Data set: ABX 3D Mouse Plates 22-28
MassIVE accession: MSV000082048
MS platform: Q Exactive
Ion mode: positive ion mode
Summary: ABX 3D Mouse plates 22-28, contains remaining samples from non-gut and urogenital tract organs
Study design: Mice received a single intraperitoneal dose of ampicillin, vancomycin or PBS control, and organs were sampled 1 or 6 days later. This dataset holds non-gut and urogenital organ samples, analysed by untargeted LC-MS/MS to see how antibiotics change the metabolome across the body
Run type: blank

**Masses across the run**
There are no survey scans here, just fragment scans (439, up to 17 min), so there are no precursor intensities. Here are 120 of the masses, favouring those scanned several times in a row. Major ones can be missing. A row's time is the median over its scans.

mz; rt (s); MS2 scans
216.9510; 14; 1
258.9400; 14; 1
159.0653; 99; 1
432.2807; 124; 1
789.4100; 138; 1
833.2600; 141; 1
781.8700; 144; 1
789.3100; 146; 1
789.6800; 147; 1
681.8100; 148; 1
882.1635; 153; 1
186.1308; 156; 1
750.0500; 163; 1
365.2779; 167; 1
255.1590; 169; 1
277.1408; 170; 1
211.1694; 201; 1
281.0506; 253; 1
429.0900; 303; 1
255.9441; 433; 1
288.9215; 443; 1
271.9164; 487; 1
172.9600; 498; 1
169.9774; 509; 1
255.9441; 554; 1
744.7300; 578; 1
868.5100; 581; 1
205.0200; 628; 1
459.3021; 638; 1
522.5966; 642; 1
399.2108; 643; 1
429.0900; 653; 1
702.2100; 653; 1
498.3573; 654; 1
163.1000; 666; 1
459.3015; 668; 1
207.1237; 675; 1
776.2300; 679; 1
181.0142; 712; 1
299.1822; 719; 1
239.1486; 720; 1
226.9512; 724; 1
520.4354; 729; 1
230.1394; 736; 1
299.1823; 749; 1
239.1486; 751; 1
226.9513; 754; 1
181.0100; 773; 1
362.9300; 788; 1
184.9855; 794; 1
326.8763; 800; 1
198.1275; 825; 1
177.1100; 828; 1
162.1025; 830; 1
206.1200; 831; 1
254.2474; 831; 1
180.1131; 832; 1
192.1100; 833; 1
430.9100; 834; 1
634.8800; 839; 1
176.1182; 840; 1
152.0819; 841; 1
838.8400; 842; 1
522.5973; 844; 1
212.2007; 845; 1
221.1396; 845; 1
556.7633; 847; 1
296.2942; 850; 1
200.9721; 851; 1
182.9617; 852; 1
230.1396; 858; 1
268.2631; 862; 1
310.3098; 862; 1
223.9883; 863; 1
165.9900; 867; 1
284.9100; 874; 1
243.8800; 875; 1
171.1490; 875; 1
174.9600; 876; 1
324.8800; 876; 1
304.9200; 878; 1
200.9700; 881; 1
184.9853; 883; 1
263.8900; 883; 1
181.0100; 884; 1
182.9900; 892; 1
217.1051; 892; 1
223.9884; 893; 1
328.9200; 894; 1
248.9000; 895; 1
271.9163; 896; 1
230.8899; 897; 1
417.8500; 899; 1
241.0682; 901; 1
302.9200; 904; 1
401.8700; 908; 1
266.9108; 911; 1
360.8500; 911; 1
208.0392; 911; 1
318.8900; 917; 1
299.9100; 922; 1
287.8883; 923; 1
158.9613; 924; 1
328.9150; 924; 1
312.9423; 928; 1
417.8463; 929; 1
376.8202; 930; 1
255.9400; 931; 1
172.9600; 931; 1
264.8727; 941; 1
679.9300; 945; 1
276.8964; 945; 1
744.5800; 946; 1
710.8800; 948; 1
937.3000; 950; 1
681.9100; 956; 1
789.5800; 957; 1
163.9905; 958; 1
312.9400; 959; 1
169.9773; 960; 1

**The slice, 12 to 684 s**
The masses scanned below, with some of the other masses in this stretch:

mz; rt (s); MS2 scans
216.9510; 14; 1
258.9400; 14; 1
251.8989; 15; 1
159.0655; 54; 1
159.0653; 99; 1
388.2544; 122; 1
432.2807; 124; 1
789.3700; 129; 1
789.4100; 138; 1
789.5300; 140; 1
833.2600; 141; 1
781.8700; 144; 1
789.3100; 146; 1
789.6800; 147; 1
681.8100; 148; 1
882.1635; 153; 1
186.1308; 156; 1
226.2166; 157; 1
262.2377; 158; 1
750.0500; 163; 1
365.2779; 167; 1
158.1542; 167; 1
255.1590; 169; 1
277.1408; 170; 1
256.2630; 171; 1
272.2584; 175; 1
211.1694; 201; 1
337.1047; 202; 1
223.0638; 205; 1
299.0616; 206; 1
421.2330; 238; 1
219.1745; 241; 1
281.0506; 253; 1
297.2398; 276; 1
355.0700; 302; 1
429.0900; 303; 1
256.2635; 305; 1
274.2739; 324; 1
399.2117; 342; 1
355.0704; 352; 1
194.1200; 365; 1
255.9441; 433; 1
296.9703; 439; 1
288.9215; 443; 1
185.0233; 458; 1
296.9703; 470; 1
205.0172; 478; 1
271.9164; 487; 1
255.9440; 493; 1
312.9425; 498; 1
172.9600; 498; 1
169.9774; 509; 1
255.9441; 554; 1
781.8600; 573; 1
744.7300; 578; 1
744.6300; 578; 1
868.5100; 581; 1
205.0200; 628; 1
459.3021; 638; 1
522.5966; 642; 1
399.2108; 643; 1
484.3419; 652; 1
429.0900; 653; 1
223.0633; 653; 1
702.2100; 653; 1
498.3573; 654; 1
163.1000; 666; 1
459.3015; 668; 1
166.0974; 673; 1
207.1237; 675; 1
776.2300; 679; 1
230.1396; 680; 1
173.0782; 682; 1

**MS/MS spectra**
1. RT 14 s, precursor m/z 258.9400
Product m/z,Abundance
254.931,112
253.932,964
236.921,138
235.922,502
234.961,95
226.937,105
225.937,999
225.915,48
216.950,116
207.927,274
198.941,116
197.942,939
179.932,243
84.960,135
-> Likely inorganic or metal-containing ion. Confidence 0.65.

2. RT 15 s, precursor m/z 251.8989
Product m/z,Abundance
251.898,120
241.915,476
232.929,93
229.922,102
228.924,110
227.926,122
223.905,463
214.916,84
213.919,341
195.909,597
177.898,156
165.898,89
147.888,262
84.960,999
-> Likely inorganic or metal-containing ion. Confidence 0.80.

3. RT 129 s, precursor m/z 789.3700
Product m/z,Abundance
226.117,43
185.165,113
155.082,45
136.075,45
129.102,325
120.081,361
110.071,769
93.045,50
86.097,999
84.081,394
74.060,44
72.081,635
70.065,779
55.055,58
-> Low-mass fragments fit 120.081 C8H10N+, 93.045 C5H5N2+, 86.097 C5H12N+, 84.081 C5H10N+, 72.081 C4H10N+, 70.065 C4H8N+, 55.055 C4H7+.

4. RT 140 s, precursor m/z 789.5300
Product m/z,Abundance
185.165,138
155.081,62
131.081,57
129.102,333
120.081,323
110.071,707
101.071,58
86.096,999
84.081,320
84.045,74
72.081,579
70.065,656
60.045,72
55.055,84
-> Low-mass fragments fit 131.081 C5H11N2O2+, 120.081 C8H10N+, 101.071 C4H9N2O+, 86.096 C5H12N+, 84.081 C5H10N+, 84.045 C4H6NO+, 72.081 C4H10N+, 70.065 C4H8N+, 60.045 C2H6NO+, 55.055 C4H7+.

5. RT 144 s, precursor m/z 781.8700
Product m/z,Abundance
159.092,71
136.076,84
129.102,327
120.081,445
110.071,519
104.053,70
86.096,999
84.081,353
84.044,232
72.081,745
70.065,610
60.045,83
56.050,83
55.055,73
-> Low-mass fragments fit 159.092 C10H11N2+, 120.081 C8H10N+, 110.071 C5H8N3+, 86.096 C5H12N+, 84.081 C5H10N+, 84.044 C4H6NO+, 72.081 C4H10N+, 70.065 C4H8N+, 60.045 C2H6NO+, 56.050 C3H6N+, 55.055 C4H7+.

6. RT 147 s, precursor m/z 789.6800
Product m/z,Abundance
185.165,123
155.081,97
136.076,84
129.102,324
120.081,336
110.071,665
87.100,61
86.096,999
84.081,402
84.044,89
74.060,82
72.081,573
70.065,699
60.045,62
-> Low-mass fragments fit 120.081 C8H10N+, 86.096 C5H12N+, 84.081 C5H10N+, 84.044 C4H6NO+, 74.060 C3H8NO+, 72.081 C4H10N+, 70.065 C4H8N+, 60.045 C2H6NO+.

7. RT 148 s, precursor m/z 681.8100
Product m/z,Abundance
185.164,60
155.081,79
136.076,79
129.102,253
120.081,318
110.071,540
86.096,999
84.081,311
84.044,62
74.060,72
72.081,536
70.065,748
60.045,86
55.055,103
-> Low-mass fragments fit 120.081 C8H10N+, 86.096 C5H12N+, 84.081 C5H10N+, 84.044 C4H6NO+, 74.060 C3H8NO+, 72.081 C4H10N+, 70.065 C4H8N+, 60.045 C2H6NO+, 55.055 C4H7+.

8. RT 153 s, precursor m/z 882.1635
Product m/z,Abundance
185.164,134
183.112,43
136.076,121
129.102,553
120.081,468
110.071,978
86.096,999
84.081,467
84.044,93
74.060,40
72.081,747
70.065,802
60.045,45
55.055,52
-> Low-mass fragments fit 120.081 C8H10N+, 86.096 C5H12N+, 84.081 C5H10N+, 84.044 C4H6NO+, 72.081 C4H10N+, 70.065 C4H8N+, 55.055 C4H7+.

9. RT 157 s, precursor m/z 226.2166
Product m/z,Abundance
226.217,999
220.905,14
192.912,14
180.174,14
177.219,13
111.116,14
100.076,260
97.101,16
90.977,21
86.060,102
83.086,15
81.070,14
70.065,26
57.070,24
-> Composition C14H28NO+; not identified further. Confidence 0.99.
Fragment ions: 226.217 C14H28NO+ (precursor) | 180.174 C12H22N+ (C2H6O lost) | 111.116 C8H15+ | 100.076 C5H10NO+ | 97.101 C7H13+ | 86.060 C4H8NO+ | 83.086 C6H11+ | 81.070 C6H9+ | 70.065 C4H8N+ | 57.070 C4H9+

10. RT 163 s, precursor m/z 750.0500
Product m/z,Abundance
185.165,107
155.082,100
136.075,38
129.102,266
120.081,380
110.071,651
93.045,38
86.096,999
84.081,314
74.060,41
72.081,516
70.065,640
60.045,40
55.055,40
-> Low-mass fragments fit 120.081 C8H10N+, 86.096 C5H12N+, 84.081 C5H10N+, 72.081 C4H10N+, 70.065 C4H8N+.

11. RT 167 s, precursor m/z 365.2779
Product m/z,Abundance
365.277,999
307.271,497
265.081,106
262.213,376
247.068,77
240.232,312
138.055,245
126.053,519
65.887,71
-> Lauramidopropyl betaine, CCCCCCCCCCCC(=O)NCCC[N+](C)(C)CC(=O)[O-] or a close isomer (C19H38N2O3, [M+Na]+). Confidence 0.92. Likely class: Carboxylic acids and derivatives.
Fragment ions: 365.277 C19H38N2NaO3+ (precursor) | 307.271 C17H36N2NaO+ (C2H2O2 lost) | 262.213 C15H29NNaO+ | 240.232 C15H30NO+ | 138.055 C7H8NO2+ | 126.053 C4H9NNaO2+

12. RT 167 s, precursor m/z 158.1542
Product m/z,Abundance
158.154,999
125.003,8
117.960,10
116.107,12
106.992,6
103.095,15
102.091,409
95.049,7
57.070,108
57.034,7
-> C9H20NO+; most likely C9H19NO as [M+H]+. No structure assigned. Confidence 0.98.
Fragment ions: 158.154 C9H20NO+ (precursor) | 102.091 C5H12NO+ (C4H8 lost) | 57.070 C4H9+

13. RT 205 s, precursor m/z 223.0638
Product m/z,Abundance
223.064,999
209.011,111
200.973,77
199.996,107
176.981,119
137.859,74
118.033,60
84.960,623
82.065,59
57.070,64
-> Low-mass fragments fit 82.065 C5H8N+, 57.070 C4H9+.

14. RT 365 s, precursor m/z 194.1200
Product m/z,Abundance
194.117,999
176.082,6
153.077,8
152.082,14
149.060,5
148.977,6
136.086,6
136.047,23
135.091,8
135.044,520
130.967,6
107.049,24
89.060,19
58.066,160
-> C11H16NO2+; most likely C11H15NO2 as [M+H]+. No structure assigned. Confidence 0.87.
Candidates for C11H15NO2 [M+H]+, with the chance of each: Butyl 4-aminobenzoate, CCCCOC(=O)c1ccc(N)cc1 (0.18) | pentyl pyridine-4-carboxylate, CCCCCOC(=O)c1ccncc1 (0.04) | something else (0.78)
Fragment ions: 194.117 C11H16NO2+ (precursor) | 135.044 C8H7O2+ (C3H9N lost) | 107.049 C7H7O+ (C4H9NO lost) | 58.066 C3H8N+

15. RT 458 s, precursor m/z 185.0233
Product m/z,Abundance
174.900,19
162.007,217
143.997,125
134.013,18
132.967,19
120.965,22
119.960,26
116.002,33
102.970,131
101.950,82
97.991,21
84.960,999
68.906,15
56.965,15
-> Reads as calcium adduct ion (CaC5H9N2O3+). Confidence 0.93.

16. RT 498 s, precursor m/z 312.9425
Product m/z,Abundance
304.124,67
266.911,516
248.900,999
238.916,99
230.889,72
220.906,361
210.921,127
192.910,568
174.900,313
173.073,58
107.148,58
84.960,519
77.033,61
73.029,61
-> Likely inorganic or metal-containing ion. Confidence 0.80.

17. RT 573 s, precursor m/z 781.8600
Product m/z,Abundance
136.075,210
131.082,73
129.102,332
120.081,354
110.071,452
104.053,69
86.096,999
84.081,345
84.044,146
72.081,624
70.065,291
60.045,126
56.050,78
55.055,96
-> Low-mass fragments fit 131.082 C5H11N2O2+, 120.081 C8H10N+, 110.071 C5H8N3+, 86.096 C5H12N+, 84.081 C5H10N+, 84.044 C4H6NO+, 72.081 C4H10N+, 70.065 C4H8N+, 60.045 C2H6NO+, 56.050 C3H6N+, 55.055 C4H7+.

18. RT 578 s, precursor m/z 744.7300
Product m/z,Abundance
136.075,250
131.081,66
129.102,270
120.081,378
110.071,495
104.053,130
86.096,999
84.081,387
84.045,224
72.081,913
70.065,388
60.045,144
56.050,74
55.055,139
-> Low-mass fragments fit 131.081 C5H11N2O2+, 120.081 C8H10N+, 86.096 C5H12N+, 84.081 C5H10N+, 84.045 C4H6NO+, 72.081 C4H10N+, 70.065 C4H8N+, 60.045 C2H6NO+, 56.050 C3H6N+, 55.055 C4H7+.

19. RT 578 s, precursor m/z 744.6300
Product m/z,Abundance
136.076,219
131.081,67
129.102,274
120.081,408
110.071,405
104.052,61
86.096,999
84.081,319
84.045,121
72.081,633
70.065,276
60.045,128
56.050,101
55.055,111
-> Low-mass fragments fit 131.081 C5H11N2O2+, 120.081 C8H10N+, 110.071 C5H8N3+, 86.096 C5H12N+, 84.081 C5H10N+, 84.045 C4H6NO+, 72.081 C4H10N+, 70.065 C4H8N+, 60.045 C2H6NO+, 56.050 C3H6N+, 55.055 C4H7+.

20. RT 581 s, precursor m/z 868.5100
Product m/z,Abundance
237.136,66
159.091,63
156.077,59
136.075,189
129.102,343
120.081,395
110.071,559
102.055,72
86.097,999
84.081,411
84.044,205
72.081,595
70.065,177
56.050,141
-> Low-mass fragments fit 159.091 C10H11N2+, 120.081 C8H10N+, 102.055 C4H8NO2+, 86.097 C5H12N+, 84.081 C5H10N+, 84.044 C4H6NO+, 72.081 C4H10N+, 70.065 C4H8N+, 56.050 C3H6N+.

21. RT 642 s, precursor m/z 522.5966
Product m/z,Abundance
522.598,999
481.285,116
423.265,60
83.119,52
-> Composition C36H76N+; not identified further.

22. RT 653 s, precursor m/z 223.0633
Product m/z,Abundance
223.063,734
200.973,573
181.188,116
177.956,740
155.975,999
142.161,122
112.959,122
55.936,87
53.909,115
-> Likely inorganic or metal-containing ion. Confidence 0.80.

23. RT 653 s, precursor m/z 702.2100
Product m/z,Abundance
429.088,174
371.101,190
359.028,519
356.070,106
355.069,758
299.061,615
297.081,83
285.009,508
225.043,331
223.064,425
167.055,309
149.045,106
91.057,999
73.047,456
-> Likely siloxane background ion. Confidence 0.95.

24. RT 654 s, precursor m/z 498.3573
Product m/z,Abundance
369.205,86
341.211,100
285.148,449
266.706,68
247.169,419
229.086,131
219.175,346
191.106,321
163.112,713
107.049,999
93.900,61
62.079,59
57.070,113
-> C31H48NO4+; most likely C31H44O4 as [M+NH4]+. No structure assigned. Confidence 0.88.
Fragment ions: 369.205 C23H29O4+ | 341.211 C22H29O3+ | 285.148 C18H21O3+ | 247.169 C16H23O2+ | 229.086 C14H13O3+ | 219.175 C15H23O+ | 191.106 C12H15O2+ | 163.112 C11H15O+ | 107.049 C7H7O+ | 57.070 C4H9+

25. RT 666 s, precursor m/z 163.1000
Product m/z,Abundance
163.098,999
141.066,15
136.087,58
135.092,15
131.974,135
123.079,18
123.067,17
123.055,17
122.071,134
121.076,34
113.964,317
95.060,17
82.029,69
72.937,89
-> Not annotated.

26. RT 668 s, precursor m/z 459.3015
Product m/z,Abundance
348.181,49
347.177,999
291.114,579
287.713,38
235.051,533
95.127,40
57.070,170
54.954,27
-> C28H44O3P+; most likely C28H43O3P as [M+H]+. No structure assigned. Confidence 0.89. Likely class: Benzene and substituted derivatives.
Candidates for C28H43O3P [M+H]+, with the chance of each: bis(2,4-ditert-butylphenyl) hydrogen phosphite, CC(C)(C)c1ccc(OP(O)Oc2ccc(C(C)(C)C)cc2C(C)(C)C)c(C(C)(C)C)c1 (0.38) | bis(3,5-ditert-butylphenyl) hydrogen phosphite, CC(C)(C)c1cc(OP(O)Oc2cc(C(C)(C)C)cc(C(C)(C)C)c2)cc(C(C)(C)C)c1 (0.03) | bis(3,4-ditert-butylphenyl) hydrogen phosphite, CC(C)(C)c1ccc(OP(O)Oc2ccc(C(C)(C)C)c(C(C)(C)C)c2)cc1C(C)(C)C (0.03) | something else (0.56)
Fragment ions: 347.177 C20H28O3P+ | 291.114 C16H20O3P+ | 235.051 C12H12O3P+ | 57.070 C4H9+

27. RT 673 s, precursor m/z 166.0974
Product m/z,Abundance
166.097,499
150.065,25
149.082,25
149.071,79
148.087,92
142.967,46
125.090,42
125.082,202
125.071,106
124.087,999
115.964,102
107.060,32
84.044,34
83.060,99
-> C8H12N3O+; most likely C8H11N3O as [M+H]+. No structure assigned. Confidence 0.88.
Candidates for C8H11N3O [M+H]+, with the chance of each: N-(2,5-dimethylpyrimidin-4-yl)acetamide, CC(=O)Nc1nc(C)ncc1C (in silico) (0.09) | CC(=O)Nc1cnc(C)nc1C (in silico) (0.04) | CC(=O)Nc1nc(C)cnc1C (in silico) (0.04) | something else (0.83)
Fragment ions: 166.097 C8H12N3O+ (precursor) | 149.071 C8H9N2O+ (NH3 lost) | 148.087 C8H10N3+ (H2O lost) | 125.071 C6H9N2O+ (C2H3N lost) | 124.087 C6H10N3+ (C2H2O lost) | 83.060 C4H7N2+ (C4H5NO lost)

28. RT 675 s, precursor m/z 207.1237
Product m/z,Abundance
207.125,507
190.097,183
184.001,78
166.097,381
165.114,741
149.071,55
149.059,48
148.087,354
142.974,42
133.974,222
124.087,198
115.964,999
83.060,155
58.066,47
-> Composition C10H15N4O+; not identified further. Confidence 0.95.
Fragment ions: 207.125 C10H15N4O+ (precursor) | 190.097 C10H12N3O+ (NH3 lost) | 166.097 C8H12N3O+ (C2H3N lost) | 165.114 C8H13N4+ (C2H2O lost) | 149.071 C8H9N2O+ (C2H6N2 lost) | 148.087 C8H10N3+ (C2H5NO lost) | 124.087 C6H10N3+ (C4H5NO lost) | 83.060 C4H7N2+ | 58.066 C3H8N+

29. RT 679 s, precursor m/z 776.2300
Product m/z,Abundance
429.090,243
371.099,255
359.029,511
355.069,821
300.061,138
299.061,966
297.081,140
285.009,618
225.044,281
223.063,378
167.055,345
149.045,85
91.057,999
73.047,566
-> Likely siloxane background ion. Confidence 0.95.

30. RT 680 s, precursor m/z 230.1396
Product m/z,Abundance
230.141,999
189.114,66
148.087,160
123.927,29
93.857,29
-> Ion formula probably C12H16N5+. Confidence 0.89.
Fragment ions: 230.141 C12H16N5+ (precursor) | 189.114 C10H13N4+ (C2H3N lost) | 148.087 C8H10N3+ (C4H6N2 lost)

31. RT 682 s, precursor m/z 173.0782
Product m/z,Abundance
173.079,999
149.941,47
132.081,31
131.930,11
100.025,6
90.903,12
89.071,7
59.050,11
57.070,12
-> Likely inorganic or metal-containing ion. This scan alone may not settle the call. Confidence 0.78.

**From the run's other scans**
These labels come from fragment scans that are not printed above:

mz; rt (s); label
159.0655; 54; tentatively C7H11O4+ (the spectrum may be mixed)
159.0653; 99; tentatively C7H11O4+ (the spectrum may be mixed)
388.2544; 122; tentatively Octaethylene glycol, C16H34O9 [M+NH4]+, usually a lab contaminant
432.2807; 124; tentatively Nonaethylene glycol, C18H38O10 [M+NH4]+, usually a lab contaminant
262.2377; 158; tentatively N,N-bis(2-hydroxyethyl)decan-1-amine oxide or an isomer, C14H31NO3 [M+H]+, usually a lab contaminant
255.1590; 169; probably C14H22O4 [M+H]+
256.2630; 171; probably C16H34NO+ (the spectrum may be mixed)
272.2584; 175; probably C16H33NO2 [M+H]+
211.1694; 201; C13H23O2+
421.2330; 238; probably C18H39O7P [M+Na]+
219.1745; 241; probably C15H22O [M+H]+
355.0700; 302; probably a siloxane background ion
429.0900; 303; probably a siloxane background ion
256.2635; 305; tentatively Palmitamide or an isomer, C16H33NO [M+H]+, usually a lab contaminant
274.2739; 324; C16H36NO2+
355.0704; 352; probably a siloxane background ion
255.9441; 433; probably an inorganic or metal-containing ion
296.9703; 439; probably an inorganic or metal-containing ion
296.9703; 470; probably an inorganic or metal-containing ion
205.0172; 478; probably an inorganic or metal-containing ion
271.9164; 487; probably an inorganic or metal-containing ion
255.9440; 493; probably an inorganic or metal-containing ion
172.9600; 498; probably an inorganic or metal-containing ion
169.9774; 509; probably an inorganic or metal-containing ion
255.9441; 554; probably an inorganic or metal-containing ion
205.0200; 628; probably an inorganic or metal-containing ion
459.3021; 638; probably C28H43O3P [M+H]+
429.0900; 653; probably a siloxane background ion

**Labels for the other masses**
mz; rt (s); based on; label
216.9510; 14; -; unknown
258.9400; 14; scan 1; probably an inorganic or metal-containing ion
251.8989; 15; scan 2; probably an inorganic or metal-containing ion
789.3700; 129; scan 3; unknown
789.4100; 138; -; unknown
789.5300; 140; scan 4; unknown
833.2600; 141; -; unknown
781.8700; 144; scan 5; unknown
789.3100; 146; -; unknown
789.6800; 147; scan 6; unknown
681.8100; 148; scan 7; unknown
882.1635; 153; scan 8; unknown
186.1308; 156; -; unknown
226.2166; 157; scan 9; C14H28NO+
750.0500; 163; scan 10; unknown
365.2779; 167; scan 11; Lauramidopropyl betaine or an isomer, C19H38N2O3 [M+Na]+, usually a lab contaminant
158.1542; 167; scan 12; probably C9H19NO [M+H]+
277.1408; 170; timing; probably [M+Na]+ of the molecule that gives 255.1590 (C14H22O4)
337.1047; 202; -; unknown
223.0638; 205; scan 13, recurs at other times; unknown (perhaps background, or a peak's tail)
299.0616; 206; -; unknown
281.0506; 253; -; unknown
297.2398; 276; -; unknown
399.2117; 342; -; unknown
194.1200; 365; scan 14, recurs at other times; probably C11H15NO2 [M+H]+ (perhaps background, or a peak's tail)
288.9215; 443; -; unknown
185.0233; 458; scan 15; probably a calcium adduct ion
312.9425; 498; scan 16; probably an inorganic or metal-containing ion
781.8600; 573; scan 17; unknown
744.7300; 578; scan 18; unknown
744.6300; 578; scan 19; unknown
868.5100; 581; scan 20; unknown
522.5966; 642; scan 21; probably C36H76N+
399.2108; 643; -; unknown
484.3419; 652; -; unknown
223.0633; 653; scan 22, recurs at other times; probably an inorganic or metal-containing ion (perhaps background, or a peak's tail)
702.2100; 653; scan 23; probably a siloxane background ion
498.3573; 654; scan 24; probably C31H44O4 [M+NH4]+
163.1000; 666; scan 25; unknown
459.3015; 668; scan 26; probably C28H43O3P [M+H]+
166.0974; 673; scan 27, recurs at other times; probably C8H11N3O [M+H]+ (perhaps background, or a peak's tail)
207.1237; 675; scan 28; C10H15N4O+
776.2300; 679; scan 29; probably a siloxane background ion
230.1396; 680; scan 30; tentatively C12H16N5+
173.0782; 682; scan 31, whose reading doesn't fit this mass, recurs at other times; unknown (perhaps background, or a peak's tail)

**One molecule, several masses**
- At 169 s, 2 masses probably come from one molecule, C14H22O4: 255.1590 [M+H]+ and 277.1408 [M+Na]+.